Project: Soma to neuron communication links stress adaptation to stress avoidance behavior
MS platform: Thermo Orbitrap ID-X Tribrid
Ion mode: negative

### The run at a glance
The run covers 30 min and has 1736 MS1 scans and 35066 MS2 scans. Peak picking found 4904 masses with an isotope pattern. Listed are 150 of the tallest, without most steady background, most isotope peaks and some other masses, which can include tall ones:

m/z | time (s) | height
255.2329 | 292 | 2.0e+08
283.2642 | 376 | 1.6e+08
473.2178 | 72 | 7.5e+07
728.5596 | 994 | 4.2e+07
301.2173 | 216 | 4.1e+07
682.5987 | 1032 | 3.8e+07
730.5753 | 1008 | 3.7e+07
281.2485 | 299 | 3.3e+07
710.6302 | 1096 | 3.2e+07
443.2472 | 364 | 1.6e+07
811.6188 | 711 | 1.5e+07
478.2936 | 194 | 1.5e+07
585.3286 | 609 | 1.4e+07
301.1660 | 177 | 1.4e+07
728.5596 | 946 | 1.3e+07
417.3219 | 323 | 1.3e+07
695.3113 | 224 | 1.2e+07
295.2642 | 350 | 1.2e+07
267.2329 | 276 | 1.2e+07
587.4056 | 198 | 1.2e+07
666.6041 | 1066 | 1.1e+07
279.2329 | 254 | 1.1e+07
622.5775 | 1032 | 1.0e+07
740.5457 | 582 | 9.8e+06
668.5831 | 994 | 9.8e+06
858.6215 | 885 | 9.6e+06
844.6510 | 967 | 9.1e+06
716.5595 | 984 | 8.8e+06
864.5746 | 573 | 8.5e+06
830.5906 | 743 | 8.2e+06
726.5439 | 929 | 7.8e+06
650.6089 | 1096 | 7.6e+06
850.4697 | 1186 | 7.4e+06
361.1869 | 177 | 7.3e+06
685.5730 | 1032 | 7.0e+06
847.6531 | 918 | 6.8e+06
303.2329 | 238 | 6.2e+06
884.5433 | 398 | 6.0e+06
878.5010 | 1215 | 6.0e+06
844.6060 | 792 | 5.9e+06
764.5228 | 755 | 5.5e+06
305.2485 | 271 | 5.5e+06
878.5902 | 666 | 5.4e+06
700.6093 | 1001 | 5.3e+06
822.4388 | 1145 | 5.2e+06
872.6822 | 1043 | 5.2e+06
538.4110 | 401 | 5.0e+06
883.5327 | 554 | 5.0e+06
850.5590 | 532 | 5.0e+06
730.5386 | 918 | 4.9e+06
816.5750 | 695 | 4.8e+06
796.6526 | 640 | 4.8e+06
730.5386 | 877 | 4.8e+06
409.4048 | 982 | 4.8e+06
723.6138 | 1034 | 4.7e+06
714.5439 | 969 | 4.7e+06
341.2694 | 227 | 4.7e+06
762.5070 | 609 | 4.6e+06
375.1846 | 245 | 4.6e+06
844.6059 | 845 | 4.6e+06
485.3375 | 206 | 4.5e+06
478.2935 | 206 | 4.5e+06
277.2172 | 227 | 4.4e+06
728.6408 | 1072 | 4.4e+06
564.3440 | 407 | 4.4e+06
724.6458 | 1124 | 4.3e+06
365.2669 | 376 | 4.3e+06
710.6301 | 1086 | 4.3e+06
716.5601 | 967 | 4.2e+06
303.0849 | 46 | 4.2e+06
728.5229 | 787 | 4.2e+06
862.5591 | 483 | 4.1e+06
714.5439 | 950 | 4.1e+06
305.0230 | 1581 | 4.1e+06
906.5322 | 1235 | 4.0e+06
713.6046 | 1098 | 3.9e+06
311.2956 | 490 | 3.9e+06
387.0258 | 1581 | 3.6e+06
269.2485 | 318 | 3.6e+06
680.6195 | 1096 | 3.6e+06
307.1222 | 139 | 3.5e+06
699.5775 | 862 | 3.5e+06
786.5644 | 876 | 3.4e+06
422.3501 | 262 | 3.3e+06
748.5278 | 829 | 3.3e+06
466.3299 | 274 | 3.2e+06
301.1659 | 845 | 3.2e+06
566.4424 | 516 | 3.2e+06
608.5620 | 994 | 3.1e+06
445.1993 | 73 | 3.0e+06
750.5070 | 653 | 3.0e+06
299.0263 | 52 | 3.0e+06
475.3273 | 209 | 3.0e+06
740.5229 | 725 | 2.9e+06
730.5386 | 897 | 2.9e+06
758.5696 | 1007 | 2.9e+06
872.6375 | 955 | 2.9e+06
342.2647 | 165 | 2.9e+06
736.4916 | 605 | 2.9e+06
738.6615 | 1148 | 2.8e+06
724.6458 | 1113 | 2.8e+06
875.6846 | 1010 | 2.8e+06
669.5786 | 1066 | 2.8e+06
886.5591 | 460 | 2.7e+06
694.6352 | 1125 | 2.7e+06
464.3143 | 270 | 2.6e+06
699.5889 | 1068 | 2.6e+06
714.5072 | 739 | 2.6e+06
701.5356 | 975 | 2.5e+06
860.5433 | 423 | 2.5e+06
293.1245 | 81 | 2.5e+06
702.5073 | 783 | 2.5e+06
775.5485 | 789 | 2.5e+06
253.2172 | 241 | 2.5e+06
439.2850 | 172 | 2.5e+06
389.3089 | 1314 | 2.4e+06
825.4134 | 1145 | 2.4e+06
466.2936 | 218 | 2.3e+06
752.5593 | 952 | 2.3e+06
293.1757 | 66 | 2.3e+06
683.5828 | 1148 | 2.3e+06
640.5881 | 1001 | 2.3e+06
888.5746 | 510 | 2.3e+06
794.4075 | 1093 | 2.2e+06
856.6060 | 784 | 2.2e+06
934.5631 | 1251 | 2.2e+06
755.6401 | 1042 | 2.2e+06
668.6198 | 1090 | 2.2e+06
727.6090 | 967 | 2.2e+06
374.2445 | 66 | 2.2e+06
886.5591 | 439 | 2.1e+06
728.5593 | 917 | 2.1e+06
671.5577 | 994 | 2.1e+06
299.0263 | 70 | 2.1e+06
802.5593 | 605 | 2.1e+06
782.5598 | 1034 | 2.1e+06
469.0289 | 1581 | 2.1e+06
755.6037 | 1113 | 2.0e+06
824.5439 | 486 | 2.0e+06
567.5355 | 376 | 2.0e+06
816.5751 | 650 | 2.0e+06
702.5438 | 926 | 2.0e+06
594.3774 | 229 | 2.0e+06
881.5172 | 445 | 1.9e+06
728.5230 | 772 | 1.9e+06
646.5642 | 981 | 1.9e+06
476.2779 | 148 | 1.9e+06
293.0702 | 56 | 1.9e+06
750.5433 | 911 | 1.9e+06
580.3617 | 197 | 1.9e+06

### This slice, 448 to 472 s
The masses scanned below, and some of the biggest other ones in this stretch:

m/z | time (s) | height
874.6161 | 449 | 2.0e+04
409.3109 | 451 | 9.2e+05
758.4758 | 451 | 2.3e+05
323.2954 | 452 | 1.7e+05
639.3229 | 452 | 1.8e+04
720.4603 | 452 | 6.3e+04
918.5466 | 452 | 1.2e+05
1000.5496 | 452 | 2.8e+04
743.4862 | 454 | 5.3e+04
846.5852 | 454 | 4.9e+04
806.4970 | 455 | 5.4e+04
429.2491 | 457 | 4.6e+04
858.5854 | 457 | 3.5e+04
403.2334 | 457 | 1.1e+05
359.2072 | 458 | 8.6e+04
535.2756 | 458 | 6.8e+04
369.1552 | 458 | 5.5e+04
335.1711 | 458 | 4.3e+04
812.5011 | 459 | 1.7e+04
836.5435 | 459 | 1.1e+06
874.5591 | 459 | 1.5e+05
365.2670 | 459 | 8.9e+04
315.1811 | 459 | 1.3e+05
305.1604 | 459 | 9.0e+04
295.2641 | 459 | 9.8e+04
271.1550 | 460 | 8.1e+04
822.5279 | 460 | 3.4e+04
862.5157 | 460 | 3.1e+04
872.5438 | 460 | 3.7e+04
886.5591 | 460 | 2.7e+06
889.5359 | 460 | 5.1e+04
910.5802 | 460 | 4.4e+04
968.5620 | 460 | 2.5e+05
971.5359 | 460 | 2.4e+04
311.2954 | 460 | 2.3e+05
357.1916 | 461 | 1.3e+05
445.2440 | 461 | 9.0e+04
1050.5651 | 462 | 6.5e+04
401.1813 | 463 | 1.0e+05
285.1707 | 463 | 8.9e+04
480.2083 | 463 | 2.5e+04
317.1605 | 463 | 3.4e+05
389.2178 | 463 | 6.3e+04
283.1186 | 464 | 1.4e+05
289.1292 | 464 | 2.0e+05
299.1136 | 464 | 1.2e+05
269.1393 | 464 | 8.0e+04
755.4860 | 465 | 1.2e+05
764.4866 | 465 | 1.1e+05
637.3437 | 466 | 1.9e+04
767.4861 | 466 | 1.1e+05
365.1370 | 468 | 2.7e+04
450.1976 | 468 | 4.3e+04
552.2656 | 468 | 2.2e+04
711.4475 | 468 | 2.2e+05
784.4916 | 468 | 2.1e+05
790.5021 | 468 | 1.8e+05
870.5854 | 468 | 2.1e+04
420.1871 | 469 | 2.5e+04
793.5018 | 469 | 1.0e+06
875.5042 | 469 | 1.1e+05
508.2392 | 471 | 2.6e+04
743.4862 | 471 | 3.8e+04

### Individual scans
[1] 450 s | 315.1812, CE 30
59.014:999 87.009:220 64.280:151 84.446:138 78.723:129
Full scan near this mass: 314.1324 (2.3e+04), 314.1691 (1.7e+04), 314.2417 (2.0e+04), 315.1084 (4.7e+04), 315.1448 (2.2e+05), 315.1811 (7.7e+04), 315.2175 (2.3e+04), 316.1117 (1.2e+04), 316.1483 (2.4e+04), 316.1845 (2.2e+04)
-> The ion is C16H27O6-. (p = 0.99) The spectrum may be mixed.
Peak assignments: m/z 87.009 C3H3O3-; m/z 59.014 C2H3O2-

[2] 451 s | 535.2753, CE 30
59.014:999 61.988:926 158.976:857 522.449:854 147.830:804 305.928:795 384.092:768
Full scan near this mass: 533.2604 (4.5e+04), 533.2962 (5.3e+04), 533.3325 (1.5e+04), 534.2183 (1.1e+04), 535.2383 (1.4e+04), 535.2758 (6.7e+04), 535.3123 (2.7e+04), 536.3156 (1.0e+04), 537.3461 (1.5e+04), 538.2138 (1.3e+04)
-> Tentative composition C25H43O12-. Another ion of the same compound would help confirm this. Much of the strong signal is not assigned to this ion.

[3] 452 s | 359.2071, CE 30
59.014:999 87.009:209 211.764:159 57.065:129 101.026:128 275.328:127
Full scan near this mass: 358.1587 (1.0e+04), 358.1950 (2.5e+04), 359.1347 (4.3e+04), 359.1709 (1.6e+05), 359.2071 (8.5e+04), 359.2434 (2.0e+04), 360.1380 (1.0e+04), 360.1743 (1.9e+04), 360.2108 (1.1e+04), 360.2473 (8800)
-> Tentative composition C18H31O7-. (p = 0.68) The spectrum may be mixed.
Peak assignments: m/z 87.009 C3H3O3-; m/z 59.014 C2H3O2-

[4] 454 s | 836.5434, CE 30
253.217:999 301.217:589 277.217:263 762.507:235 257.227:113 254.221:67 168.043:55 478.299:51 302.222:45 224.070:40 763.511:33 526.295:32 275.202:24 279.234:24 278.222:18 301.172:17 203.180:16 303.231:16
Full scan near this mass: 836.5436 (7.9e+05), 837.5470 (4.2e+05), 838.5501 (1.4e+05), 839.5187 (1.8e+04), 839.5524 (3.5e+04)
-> Lipid: PC 36:6 (C44H76NO8P, [M+CH3COO]-).
Peak assignments: m/z 762.507 C43H73NO8P- (C3H6O2 lost); m/z 301.217 C20H29O2-; m/z 277.217 C18H29O2-; m/z 257.227 C19H29-; m/z 253.217 C16H29O2-; m/z 168.043 C4H11NO4P-

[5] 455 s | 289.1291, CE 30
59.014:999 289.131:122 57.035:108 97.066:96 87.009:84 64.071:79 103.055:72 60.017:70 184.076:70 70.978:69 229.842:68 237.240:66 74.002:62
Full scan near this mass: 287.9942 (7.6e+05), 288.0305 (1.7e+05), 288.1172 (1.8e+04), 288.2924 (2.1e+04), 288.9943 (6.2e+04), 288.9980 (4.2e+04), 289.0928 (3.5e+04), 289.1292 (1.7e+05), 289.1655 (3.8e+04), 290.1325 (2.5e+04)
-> Tentative composition C13H21O7-. (p = 0.77) The spectrum may be mixed.
Peak assignments: m/z 289.131 C13H21O7- (precursor); m/z 103.055 C8H7-; m/z 97.066 C6H9O- (C7H12O6 lost); m/z 87.009 C3H3O3-; m/z 59.014 C2H3O2-; m/z 57.035 C3H5O-

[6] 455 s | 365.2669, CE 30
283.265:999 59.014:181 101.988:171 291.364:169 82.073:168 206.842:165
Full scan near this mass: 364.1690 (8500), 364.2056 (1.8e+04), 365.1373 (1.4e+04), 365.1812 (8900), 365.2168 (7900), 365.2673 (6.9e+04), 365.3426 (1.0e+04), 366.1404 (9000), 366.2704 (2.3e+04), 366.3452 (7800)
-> Tentative composition C20H38NaO4-. Another ion of the same compound would help confirm this.

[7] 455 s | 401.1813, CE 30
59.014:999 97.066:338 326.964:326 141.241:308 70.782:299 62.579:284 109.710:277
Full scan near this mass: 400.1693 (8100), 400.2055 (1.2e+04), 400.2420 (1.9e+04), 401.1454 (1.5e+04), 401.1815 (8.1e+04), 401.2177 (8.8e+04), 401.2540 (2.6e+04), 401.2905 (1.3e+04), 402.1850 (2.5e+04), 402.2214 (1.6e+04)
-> Tentative composition C19H29O9-. Much of the strong signal is not assigned to this ion. The spectrum may be mixed.

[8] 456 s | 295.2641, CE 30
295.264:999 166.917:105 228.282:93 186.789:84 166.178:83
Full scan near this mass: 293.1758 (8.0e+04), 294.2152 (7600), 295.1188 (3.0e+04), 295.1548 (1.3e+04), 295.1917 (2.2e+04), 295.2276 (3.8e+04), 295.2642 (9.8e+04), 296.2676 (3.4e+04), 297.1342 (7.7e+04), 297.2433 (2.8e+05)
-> Tentative composition C19H35O2-. The spectrum may be mixed.

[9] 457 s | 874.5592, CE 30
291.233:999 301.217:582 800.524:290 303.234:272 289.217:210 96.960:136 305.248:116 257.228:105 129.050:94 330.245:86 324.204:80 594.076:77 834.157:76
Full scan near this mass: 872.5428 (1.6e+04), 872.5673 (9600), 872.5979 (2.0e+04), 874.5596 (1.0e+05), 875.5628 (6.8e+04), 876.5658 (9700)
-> Fragments are those of a phosphatidylcholine. Mass fits PC 39:8, C47H78NO8P, as [M+CH3COO]-. Only the total of carbons and double bonds is known.
Peak assignments: m/z 800.524 C46H75NO8P- (C3H6O2 lost); m/z 305.248 C20H33O2-; m/z 303.234 C20H31O2-; m/z 301.217 C20H29O2-; m/z 291.233 C19H31O2-; m/z 289.217 C19H29O2-; m/z 257.228 C19H29-

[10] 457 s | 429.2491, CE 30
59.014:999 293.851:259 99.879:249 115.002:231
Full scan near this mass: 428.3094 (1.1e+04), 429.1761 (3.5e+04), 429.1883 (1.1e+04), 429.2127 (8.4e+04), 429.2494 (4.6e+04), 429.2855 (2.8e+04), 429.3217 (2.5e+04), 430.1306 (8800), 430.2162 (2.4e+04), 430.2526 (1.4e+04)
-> Tentative composition C22H37O8-. (p = 0.85) The spectrum may be mixed.
Peak assignments: m/z 59.014 C2H3O2-

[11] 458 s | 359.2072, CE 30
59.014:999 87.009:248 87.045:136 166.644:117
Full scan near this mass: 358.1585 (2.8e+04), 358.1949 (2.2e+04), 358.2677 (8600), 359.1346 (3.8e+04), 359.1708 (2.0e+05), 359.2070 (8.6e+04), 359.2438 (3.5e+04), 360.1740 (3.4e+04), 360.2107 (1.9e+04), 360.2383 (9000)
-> The ion is C18H31O7-. (p = 0.98) The spectrum may be mixed.
Peak assignments: m/z 87.045 C4H7O2-; m/z 87.009 C3H3O3-; m/z 59.014 C2H3O2-

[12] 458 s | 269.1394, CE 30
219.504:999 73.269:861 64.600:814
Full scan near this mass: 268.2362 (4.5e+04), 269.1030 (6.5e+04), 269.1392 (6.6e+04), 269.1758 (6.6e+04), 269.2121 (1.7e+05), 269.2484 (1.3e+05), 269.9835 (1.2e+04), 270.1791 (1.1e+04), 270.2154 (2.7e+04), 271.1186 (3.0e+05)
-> The ion is C14H21O5-. A better scan would help confirm this. The spectrum may be mixed.

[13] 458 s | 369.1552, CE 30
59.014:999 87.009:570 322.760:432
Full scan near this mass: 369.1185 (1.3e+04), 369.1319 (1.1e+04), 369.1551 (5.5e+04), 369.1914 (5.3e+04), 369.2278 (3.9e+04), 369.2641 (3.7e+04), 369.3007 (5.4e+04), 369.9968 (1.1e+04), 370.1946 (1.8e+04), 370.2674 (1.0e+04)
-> The ion is C18H25O8-. (p = 0.92).
Peak assignments: m/z 87.009 C3H3O3-; m/z 59.014 C2H3O2-

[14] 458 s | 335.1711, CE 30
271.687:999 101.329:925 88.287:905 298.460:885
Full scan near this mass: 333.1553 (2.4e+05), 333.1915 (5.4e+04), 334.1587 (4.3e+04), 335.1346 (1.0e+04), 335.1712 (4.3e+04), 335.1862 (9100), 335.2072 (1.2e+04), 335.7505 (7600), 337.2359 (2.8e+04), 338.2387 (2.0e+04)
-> Tentative composition C15H27O8-. Another ion of the same compound would help confirm this. Much of the strong signal is not assigned to this ion.

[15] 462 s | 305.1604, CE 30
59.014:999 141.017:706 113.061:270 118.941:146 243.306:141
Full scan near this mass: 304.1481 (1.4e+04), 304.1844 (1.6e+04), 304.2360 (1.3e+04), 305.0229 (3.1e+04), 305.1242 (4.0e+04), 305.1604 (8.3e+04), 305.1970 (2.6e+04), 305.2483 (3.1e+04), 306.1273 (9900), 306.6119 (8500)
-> Tentative composition C14H25O7-. (p = 0.67) The spectrum may be mixed.
Peak assignments: m/z 113.061 C6H9O2- (C8H16O5 lost); m/z 59.014 C2H3O2-

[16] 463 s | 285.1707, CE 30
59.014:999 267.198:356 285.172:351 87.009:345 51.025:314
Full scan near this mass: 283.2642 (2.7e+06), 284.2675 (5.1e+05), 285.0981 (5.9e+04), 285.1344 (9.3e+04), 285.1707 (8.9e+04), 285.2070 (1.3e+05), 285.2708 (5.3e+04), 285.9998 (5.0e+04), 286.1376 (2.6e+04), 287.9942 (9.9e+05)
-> Tentative composition C15H25O5-. (p = 0.62) The spectrum may be mixed.
Peak assignments: m/z 285.172 C15H25O5- (precursor); m/z 87.009 C3H3O3- (C12H22O2 lost); m/z 59.014 C2H3O2-

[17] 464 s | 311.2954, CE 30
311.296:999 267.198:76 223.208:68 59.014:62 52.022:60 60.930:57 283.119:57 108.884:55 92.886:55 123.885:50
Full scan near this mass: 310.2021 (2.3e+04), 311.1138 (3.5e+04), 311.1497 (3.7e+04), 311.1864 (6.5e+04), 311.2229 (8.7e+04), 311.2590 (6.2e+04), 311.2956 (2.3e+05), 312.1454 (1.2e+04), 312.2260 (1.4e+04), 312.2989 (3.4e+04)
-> Tentative composition C20H39O2-. The spectrum may be mixed.

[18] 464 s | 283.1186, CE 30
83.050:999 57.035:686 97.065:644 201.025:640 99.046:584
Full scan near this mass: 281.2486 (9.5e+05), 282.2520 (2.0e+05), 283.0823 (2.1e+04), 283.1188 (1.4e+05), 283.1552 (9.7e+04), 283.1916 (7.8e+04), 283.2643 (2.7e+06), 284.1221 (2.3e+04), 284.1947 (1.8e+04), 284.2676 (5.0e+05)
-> Tentative composition C14H19O6-. (p = 0.81) The spectrum may be mixed.
Chance of each structure for C14H20O6 [M-H]-: Clonostachydiol, CC1CCC(O)C=CC(=O)OC(C)C(O)C=CC(=O)O1 (0.09); C=CC1CC(OC(C)=O)C(C(O)C=C(C)CC(=O)O)O1 (0.04); something else (0.87)
Peak assignments: m/z 99.046 C5H7O2- (C9H12O4 lost); m/z 97.065 C6H9O- (C8H10O5 lost); m/z 83.050 C5H7O-; m/z 57.035 C3H5O-

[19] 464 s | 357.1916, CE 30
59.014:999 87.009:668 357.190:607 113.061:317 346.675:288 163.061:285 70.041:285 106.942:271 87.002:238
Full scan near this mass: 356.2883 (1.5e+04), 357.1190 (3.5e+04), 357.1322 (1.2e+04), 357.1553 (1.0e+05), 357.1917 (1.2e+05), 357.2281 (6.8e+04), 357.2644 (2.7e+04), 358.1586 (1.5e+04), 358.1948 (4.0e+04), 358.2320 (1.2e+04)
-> Tentative composition C18H29O7-. (p = 0.80) The spectrum may be mixed.
Peak assignments: m/z 357.190 C18H29O7- (precursor); m/z 163.061 C6H11O5- (C12H18O2 lost); m/z 113.061 C6H9O2-; m/z 87.009 C3H3O3-; m/z 59.014 C2H3O2-

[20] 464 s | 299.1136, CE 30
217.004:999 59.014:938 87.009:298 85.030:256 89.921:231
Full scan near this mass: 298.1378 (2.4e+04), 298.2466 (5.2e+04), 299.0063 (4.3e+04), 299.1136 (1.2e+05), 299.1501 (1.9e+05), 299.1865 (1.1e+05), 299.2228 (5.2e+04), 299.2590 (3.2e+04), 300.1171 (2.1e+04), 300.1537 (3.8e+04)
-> Tentative composition C14H19O7-. (p = 0.64) The spectrum may be mixed.
Peak assignments: m/z 87.009 C3H3O3-; m/z 85.030 C4H5O2-; m/z 59.014 C2H3O2-

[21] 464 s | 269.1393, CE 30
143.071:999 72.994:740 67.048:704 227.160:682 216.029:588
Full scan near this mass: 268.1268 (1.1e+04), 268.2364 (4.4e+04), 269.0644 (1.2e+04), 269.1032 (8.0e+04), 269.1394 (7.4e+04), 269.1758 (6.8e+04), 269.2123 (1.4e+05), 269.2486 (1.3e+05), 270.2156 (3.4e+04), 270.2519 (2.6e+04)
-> The ion is C14H21O5-. The spectrum may be mixed.

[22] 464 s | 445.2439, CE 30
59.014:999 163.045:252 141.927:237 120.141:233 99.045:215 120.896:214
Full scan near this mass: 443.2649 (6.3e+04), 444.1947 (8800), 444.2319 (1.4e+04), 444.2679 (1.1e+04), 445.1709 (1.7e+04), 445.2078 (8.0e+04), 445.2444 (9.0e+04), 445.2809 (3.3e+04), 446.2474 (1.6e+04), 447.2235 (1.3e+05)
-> Tentative composition C22H37O9-. A better scan would help confirm this. (p = 0.89) The spectrum may be mixed.
Peak assignments: m/z 99.045 C5H7O2-; m/z 59.014 C2H3O2-

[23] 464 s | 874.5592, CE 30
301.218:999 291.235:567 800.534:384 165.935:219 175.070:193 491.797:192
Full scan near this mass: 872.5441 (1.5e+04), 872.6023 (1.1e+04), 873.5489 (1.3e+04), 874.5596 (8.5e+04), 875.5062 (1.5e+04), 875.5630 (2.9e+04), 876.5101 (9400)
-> Ion C49H81NO10P-, likely [M+HCOO]- of C48H80NO8P; structure open. (p = 0.85).
Peak assignments: m/z 800.534 C47H77O8P-•; m/z 301.218 C20H29O2-

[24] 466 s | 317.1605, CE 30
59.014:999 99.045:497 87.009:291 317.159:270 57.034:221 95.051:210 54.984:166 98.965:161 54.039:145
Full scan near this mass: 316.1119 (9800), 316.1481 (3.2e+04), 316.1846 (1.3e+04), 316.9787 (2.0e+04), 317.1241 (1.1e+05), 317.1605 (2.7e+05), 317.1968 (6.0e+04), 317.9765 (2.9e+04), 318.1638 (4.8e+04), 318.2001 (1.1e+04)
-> The ion is C15H25O7-. (p = 0.92).
Peak assignments: m/z 317.159 C15H25O7- (precursor); m/z 99.045 C5H7O2-; m/z 95.051 C6H7O-; m/z 87.009 C3H3O3-; m/z 59.014 C2H3O2-; m/z 57.034 C3H5O-

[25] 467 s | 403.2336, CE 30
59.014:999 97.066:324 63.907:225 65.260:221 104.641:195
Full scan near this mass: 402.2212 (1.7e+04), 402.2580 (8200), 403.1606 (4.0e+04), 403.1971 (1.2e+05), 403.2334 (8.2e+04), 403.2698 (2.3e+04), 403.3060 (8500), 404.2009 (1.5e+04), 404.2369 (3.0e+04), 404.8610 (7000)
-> Tentative composition C20H35O8-. (p = 0.90) The spectrum may be mixed.
Peak assignments: m/z 97.066 C6H9O-; m/z 59.014 C2H3O2-

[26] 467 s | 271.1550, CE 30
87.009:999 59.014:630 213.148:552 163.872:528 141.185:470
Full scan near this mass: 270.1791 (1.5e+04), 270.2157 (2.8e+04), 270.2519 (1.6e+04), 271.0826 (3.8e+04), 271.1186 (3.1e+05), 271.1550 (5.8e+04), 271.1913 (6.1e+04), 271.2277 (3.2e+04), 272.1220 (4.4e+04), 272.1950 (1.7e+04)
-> The ion is C14H23O5-. (p = 0.92).
Peak assignments: m/z 87.009 C3H3O3- (C11H20O2 lost); m/z 59.014 C2H3O2-

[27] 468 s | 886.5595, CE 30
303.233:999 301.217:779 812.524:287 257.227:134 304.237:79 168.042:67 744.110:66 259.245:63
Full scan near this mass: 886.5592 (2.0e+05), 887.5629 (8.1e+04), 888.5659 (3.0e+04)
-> The fragments point to phosphatidylcholine: PC 20:4_20:5, C48H78NO8P, [M+CH3COO]-.
Peak assignments: m/z 812.524 C47H75NO8P- (C3H6O2 lost); m/z 303.233 C20H31O2-; m/z 301.217 C20H29O2-; m/z 257.227 C19H29-; m/z 168.042 C4H11NO4P-

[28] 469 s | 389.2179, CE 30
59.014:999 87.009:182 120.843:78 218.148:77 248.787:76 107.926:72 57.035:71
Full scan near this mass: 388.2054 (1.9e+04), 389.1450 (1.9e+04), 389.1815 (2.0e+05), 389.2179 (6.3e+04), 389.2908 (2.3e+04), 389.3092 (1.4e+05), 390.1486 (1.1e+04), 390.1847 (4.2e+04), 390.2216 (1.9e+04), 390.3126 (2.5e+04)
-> The ion is C19H33O8-. (p = 1.00).
Peak assignments: m/z 87.009 C3H3O3-; m/z 59.014 C2H3O2-; m/z 57.035 C3H5O-

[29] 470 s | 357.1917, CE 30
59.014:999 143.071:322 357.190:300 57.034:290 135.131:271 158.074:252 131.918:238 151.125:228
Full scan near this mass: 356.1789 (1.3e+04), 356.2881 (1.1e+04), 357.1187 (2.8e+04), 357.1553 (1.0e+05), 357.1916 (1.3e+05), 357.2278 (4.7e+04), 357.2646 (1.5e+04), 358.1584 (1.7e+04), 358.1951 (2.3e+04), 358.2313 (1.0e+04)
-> The ion is C18H29O7-. (p = 0.99).
Peak assignments: m/z 357.190 C18H29O7- (precursor); m/z 158.074 C11H10O-•; m/z 143.071 C7H11O3-; m/z 59.014 C2H3O2-; m/z 57.034 C3H5O-

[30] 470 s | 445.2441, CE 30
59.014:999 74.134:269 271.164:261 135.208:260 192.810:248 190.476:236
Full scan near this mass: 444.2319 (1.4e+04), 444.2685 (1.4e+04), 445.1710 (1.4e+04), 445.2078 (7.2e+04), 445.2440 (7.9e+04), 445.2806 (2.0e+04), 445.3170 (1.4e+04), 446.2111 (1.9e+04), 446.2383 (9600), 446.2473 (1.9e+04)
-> Tentative composition C22H37O9-. A better scan would help confirm this. Much of the strong signal is not assigned to this ion. The spectrum may be mixed.

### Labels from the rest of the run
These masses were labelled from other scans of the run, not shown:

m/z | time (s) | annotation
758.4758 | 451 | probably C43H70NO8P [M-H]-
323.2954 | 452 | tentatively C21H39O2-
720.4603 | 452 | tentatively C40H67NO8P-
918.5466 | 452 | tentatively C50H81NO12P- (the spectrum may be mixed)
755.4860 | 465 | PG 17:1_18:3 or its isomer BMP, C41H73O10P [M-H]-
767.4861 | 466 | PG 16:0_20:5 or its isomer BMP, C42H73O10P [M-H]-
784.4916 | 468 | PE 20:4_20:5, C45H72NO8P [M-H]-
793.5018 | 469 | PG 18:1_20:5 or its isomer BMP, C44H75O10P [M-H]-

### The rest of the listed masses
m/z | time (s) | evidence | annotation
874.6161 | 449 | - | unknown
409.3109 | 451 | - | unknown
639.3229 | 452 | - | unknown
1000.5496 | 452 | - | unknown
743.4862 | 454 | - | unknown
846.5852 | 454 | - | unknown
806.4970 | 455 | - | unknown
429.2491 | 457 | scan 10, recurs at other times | tentatively C22H37O8- (the spectrum may be mixed) (perhaps background, or a peak's tail)
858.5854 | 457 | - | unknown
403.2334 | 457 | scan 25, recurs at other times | tentatively C20H35O8- (the spectrum may be mixed) (perhaps background, or a peak's tail)
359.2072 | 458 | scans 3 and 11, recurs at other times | tentatively C18H31O7- (the spectrum may be mixed) (perhaps background, or a peak's tail)
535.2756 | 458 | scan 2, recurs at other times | tentatively C25H43O12- (the spectrum may be mixed) (perhaps background, or a peak's tail)
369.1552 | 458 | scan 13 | C18H25O8-
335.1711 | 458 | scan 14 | tentatively C15H27O8- (the spectrum may be mixed)
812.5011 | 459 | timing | probably [M+Cl]- of the molecule that gives 836.5435 (PC 36:6)
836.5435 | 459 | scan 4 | PC 36:6, C44H76NO8P [M+CH3COO]-
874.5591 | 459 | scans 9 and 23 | PC 39:8, C47H78NO8P [M+CH3COO]-
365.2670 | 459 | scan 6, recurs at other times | tentatively C20H38NaO4- (perhaps background, or a peak's tail)
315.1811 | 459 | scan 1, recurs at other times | C16H27O6- (the spectrum may be mixed) (perhaps background, or a peak's tail)
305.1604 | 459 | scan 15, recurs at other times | tentatively C14H25O7- (the spectrum may be mixed) (perhaps background, or a peak's tail)
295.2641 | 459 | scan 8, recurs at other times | tentatively C19H35O2- (the spectrum may be mixed) (perhaps background, or a peak's tail)
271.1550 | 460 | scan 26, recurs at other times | C14H23O5- (perhaps background, or a peak's tail)
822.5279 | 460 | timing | probably [M+HCOO]- of the molecule that gives 836.5435 (PC 36:6)
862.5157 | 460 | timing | probably [M+Cl]- of the molecule that gives 886.5591 (PC 20:4_20:5)
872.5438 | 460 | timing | probably [M+HCOO]- of the molecule that gives 886.5591 (PC 20:4_20:5)
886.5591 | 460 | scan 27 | PC 20:4_20:5, C48H78NO8P [M+CH3COO]-
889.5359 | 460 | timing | probably [M+NO3]- of the molecule that gives 886.5591 (PC 20:4_20:5)
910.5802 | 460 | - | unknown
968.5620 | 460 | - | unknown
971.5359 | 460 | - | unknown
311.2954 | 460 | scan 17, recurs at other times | tentatively C20H39O2- (the spectrum may be mixed) (perhaps background, or a peak's tail)
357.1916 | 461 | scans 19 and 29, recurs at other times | tentatively C18H29O7- (the spectrum may be mixed) (perhaps background, or a peak's tail)
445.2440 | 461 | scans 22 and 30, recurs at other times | tentatively C22H37O9- (the spectrum may be mixed) (perhaps background, or a peak's tail)
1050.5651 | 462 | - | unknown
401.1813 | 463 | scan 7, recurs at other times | tentatively C19H29O9- (the spectrum may be mixed) (perhaps background, or a peak's tail)
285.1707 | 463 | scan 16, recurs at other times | tentatively C15H25O5- (the spectrum may be mixed) (perhaps background, or a peak's tail)
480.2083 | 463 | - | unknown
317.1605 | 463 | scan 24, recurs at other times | C15H25O7- (perhaps background, or a peak's tail)
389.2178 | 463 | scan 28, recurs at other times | C19H33O8- (perhaps background, or a peak's tail)
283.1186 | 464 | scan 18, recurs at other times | tentatively C14H19O6- (the spectrum may be mixed) (perhaps background, or a peak's tail)
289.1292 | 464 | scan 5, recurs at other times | tentatively C13H21O7- (the spectrum may be mixed) (perhaps background, or a peak's tail)
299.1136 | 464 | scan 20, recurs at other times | tentatively C14H19O7- (the spectrum may be mixed) (perhaps background, or a peak's tail)
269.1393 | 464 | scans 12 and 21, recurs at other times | probably C14H21O5- (the spectrum may be mixed) (perhaps background, or a peak's tail)
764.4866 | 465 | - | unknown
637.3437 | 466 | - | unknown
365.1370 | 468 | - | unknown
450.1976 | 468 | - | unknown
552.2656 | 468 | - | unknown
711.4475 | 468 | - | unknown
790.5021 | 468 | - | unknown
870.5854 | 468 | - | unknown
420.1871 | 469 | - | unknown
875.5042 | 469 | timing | probably [M-H+CH3COONa]- of the molecule that gives 793.5018 (PG 18:1_20:5 or its isomer BMP)
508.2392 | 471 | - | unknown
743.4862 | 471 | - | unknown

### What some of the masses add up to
- At 459 s, 3 masses probably come from one molecule, PC 36:6 (C44H76NO8P): 836.5435 [M+CH3COO]-, 822.5279 [M+HCOO]- and 812.5011 [M+Cl]-.
- At 460 s, 4 masses probably come from one molecule, PC 20:4_20:5 (C48H78NO8P): 886.5591 [M+CH3COO]-, 872.5438 [M+HCOO]-, 862.5157 [M+Cl]- and 889.5359 [M+NO3]-.
- At 469 s, 2 masses probably come from one molecule, PG 18:1_20:5 or its isomer BMP (C44H75O10P): 793.5018 [M-H]- and 875.5042 [M-H+CH3COONa]-.